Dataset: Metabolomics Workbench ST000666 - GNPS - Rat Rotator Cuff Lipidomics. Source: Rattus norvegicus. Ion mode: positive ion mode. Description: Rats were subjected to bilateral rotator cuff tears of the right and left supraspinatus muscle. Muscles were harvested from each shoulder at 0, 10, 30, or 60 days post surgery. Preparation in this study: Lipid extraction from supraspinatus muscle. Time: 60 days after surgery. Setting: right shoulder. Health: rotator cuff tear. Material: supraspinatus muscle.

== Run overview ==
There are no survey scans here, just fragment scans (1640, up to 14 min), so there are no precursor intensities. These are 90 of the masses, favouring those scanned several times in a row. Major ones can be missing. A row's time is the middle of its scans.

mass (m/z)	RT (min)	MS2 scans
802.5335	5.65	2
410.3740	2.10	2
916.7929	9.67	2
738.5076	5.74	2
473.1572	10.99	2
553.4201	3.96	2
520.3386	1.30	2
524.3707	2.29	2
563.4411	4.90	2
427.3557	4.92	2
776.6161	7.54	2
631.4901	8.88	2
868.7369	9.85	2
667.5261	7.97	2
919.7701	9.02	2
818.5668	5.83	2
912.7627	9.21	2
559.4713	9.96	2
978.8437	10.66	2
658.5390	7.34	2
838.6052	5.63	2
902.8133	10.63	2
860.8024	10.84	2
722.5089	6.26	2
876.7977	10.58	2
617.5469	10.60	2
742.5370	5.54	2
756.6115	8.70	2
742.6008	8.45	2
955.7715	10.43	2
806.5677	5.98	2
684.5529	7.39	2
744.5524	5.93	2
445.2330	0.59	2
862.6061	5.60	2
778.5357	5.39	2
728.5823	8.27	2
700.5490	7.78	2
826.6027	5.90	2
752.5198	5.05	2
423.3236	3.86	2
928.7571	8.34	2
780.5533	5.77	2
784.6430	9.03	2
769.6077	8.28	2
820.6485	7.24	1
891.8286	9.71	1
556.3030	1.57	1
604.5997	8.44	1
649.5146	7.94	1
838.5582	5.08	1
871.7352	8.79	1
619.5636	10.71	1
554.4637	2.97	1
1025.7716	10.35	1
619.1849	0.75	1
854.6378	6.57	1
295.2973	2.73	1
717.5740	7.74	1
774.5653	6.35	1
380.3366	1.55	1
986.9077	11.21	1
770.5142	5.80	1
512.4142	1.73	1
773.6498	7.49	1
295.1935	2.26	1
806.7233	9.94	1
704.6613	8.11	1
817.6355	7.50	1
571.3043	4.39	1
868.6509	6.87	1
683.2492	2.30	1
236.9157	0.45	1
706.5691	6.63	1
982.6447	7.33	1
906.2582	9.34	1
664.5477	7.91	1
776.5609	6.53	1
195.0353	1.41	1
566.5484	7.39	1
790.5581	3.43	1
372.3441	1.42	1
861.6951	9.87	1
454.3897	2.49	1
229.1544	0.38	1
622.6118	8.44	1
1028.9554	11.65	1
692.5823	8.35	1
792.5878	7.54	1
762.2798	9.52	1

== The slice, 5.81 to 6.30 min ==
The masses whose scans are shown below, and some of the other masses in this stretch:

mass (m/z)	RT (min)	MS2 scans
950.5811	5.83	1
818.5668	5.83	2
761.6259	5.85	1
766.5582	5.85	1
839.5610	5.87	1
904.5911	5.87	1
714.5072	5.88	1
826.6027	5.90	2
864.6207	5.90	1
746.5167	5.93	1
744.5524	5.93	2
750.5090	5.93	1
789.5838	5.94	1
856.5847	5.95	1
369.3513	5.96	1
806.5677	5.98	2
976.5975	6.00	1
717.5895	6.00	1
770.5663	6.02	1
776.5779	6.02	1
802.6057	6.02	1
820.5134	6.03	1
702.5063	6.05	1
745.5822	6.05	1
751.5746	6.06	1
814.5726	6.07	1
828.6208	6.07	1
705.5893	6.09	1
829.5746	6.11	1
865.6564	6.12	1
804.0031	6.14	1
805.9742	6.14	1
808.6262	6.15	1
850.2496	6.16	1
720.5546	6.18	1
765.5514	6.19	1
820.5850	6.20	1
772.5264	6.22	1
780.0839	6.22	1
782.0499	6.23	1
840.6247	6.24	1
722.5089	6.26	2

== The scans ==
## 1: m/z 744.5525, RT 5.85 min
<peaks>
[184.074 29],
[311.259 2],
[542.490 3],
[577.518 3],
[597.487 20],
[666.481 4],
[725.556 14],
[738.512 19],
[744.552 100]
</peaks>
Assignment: Best ion formula, uncertain: C41H79NO8P+. Estimated probability 0.79. Class: Glycerophospholipids.
Assigned peaks:
m/z 184.074 C5H15NO4P+
m/z 311.259 C19H35O3+
m/z 577.518 C37H69O4+ loss of C4H10NO4P
m/z 744.552 C41H79NO8P+ (precursor)

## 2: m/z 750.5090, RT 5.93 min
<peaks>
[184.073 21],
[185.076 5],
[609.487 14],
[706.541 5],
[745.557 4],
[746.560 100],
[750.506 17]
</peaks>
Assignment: The ion is C42H73NO8P+. A better scan would help confirm this. Much of the strong signal is not assigned to this ion.

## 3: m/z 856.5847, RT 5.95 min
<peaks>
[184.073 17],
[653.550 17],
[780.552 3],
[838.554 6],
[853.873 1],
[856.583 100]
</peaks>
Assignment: Lipid: PC 42:9 (C50H82NO8P, [M+H]+).
Assigned peaks:
m/z 184.073 C5H15NO4P+
m/z 780.552 C44H79NO8P+ loss of C6H4
m/z 838.554 C50H79O8P+•
m/z 856.583 C50H83NO8P+ (precursor)

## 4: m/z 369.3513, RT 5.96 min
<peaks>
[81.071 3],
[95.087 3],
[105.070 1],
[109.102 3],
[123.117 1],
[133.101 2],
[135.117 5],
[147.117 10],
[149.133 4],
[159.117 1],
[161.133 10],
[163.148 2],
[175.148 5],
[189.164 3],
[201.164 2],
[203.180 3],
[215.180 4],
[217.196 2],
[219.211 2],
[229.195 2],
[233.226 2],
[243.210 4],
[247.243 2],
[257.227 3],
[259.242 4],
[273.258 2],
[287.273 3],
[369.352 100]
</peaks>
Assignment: The ion is C27H45+. Estimated probability 1.00. Class: Steroids and steroid derivatives.
Assigned peaks:
m/z 105.070 C8H9+
m/z 109.102 C8H13+
m/z 123.117 C9H15+
m/z 133.101 C10H13+
m/z 135.117 C10H15+
m/z 147.117 C11H15+
m/z 149.133 C11H17+
m/z 159.117 C12H15+
m/z 161.133 C12H17+
m/z 163.148 C12H19+
m/z 175.148 C13H19+ loss of C14H26
m/z 189.164 C14H21+ loss of C13H24
m/z 201.164 C15H21+ loss of C12H24
m/z 203.180 C15H23+ loss of C12H22
m/z 215.180 C16H23+ loss of C11H22
m/z 217.196 C16H25+ loss of C11H20
m/z 219.211 C16H27+ loss of C11H18
m/z 229.195 C17H25+ loss of C10H20
m/z 233.226 C17H29+ loss of C10H16
m/z 243.210 C18H27+ loss of C9H18
m/z 247.243 C18H31+ loss of C9H14
m/z 257.227 C19H29+ loss of C8H16
m/z 259.242 C19H31+ loss of C8H14
m/z 273.258 C20H33+ loss of C7H12
m/z 287.273 C21H35+ loss of C6H10
m/z 369.352 C27H45+ (precursor)

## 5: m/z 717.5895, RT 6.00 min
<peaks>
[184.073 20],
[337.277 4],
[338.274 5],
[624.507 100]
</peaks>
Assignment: Best ion formula, uncertain: C40H82N2O6P+.

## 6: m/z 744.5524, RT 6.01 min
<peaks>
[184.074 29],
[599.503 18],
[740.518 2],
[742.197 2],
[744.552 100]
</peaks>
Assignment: Best ion formula, uncertain: C41H79NO8P+. Estimated probability 0.79. Class: Glycerophospholipids.
Assigned peaks:
m/z 184.074 C5H15NO4P+
m/z 599.503 C39H67O4+
m/z 744.552 C41H79NO8P+ (precursor)

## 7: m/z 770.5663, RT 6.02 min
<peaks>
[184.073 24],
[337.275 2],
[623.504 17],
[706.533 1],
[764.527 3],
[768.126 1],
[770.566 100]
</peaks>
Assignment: Best ion formula, uncertain: C43H81NO8P+. Estimated probability 0.81. Class: Glycerophospholipids.
Assigned peaks:
m/z 184.073 C5H15NO4P+
m/z 337.275 C21H37O3+
m/z 770.566 C43H81NO8P+ (precursor)

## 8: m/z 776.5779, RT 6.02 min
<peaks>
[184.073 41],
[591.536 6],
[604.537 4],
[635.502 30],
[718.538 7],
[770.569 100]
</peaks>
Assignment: Best ion formula, uncertain: C42H83NO9P+.

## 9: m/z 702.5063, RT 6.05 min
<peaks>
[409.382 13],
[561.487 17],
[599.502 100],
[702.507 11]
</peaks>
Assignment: Ion C38H73NO8P+, likely [M+H]+ of C38H72NO8P; structure open. Estimated probability 0.71.
Assigned peaks:
m/z 561.487 C36H65O4+ loss of C2H8NO4P
m/z 702.507 C38H73NO8P+ (precursor)

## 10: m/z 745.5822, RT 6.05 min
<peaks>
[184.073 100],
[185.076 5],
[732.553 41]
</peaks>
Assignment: Likely the lipid SM 36:2;O3 (C41H81N2O7P, [M+H]+). Estimated probability 0.82.
Assigned peaks:
m/z 184.073 C5H15NO4P+

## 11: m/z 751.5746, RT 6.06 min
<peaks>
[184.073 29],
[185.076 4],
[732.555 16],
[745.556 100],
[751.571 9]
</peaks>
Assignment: Best ion formula, uncertain: C43H80N2O6P+. Much of the strong signal is not assigned to this ion.

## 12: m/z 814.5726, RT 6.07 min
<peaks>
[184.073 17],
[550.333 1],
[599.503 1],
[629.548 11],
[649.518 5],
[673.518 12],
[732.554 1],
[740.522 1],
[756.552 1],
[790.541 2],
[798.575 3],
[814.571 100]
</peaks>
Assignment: Tentatively the lipid PC O-40:8;O (C48H82NO8P, [M+H-H2O]+). Estimated probability 0.58.
Assigned peaks:
m/z 184.073 C5H15NO4P+
m/z 550.333 C30H49NO6P+
m/z 599.503 C39H67O4+
m/z 629.548 C41H73O4+ loss of C7H8NO3P
m/z 814.571 C48H81NO7P+ (precursor)

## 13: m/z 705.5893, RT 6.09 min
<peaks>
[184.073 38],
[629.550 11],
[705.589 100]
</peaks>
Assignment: Ion C39H82N2O6P+, likely [M+H]+ of C39H81N2O6P; structure open. Estimated probability 0.75. Class: Sphingolipids.
Assigned peaks:
m/z 184.073 C5H15NO4P+
m/z 705.589 C39H82N2O6P+ (precursor)

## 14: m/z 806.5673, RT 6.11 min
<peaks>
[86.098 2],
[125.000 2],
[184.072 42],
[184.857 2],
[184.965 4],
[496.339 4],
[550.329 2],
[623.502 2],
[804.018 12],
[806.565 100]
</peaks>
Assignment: [M+H]+ of PC 38:6, C46H80NO8P (rule-based lipid annotation).
Assigned peaks:
m/z 125.000 C2H6O4P+
m/z 184.072 C5H15NO4P+
m/z 496.339 C24H51NO7P+
m/z 550.329 C30H49NO6P+
m/z 806.565 C46H81NO8P+ (precursor)

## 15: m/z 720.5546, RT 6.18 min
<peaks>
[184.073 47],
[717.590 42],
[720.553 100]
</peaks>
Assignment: PC 31:0, C39H78NO8P, [M+H]+; phosphatidylcholine by its class-specific fragments.
Assigned peaks:
m/z 184.073 C5H15NO4P+
m/z 720.553 C39H79NO8P+ (precursor)

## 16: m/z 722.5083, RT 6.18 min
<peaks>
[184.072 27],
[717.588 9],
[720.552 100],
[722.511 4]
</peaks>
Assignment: Best ion formula, uncertain: C41H73NO7P+. A better scan would help confirm this. Much of the strong signal is not assigned to this ion.

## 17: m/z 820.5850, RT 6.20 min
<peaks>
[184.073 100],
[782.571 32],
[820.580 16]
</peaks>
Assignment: Best ion formula, uncertain: C47H83NO8P+. Estimated probability 0.81.
Assigned peaks:
m/z 184.073 C5H15NO4P+
m/z 782.571 C44H81NO8P+ loss of C3H2
m/z 820.580 C47H83NO8P+ (precursor)

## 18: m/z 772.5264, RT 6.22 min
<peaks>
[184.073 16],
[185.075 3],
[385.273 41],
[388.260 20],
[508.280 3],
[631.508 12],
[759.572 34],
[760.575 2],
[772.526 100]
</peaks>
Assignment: The ion is C45H75NO7P+. Estimated probability 0.99. Class: Glycerophospholipids.
Assigned peaks:
m/z 184.073 C5H15NO4P+
m/z 388.260 C20H39NO4P+
m/z 508.280 C27H43NO6P+
m/z 772.526 C45H75NO7P+ (precursor)

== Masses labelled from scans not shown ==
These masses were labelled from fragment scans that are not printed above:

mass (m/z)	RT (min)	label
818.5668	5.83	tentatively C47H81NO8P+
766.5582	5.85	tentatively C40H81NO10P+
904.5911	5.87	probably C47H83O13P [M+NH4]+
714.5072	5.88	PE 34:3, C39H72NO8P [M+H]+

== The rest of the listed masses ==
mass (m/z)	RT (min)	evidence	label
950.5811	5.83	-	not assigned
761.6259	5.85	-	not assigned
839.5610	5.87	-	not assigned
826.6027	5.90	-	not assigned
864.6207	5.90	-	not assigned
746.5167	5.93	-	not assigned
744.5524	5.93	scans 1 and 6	tentatively C41H79NO8P+
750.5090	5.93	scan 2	probably C42H73NO8P+ (the spectrum may be mixed)
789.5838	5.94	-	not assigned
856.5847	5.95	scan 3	PC 42:9, C50H82NO8P [M+H]+
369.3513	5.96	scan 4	C27H45+
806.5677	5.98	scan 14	PC 38:6, C46H80NO8P [M+H]+
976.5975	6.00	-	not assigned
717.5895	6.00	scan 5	tentatively C40H82N2O6P+
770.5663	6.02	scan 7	tentatively C43H81NO8P+
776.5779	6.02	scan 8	tentatively C42H83NO9P+
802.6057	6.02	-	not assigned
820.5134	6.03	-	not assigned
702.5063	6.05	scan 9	probably C38H72NO8P [M+H]+
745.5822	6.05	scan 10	likely SM 36:2;O3, C41H81N2O7P [M+H]+
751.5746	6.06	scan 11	tentatively C43H80N2O6P+ (the spectrum may be mixed)
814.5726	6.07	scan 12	tentatively PC O-40:8;O, C48H82NO8P [M+H-H2O]+
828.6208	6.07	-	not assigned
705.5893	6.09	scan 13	probably C39H81N2O6P [M+H]+
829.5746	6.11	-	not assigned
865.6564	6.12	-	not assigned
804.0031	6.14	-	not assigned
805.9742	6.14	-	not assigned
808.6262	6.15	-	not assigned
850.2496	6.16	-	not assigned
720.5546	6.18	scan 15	PC 31:0, C39H78NO8P [M+H]+
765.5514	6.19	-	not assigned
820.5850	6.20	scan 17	tentatively C47H83NO8P+
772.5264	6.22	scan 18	C45H75NO7P+
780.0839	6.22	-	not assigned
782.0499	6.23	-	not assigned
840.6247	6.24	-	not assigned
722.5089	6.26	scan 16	tentatively C41H73NO7P+ (the spectrum may be mixed)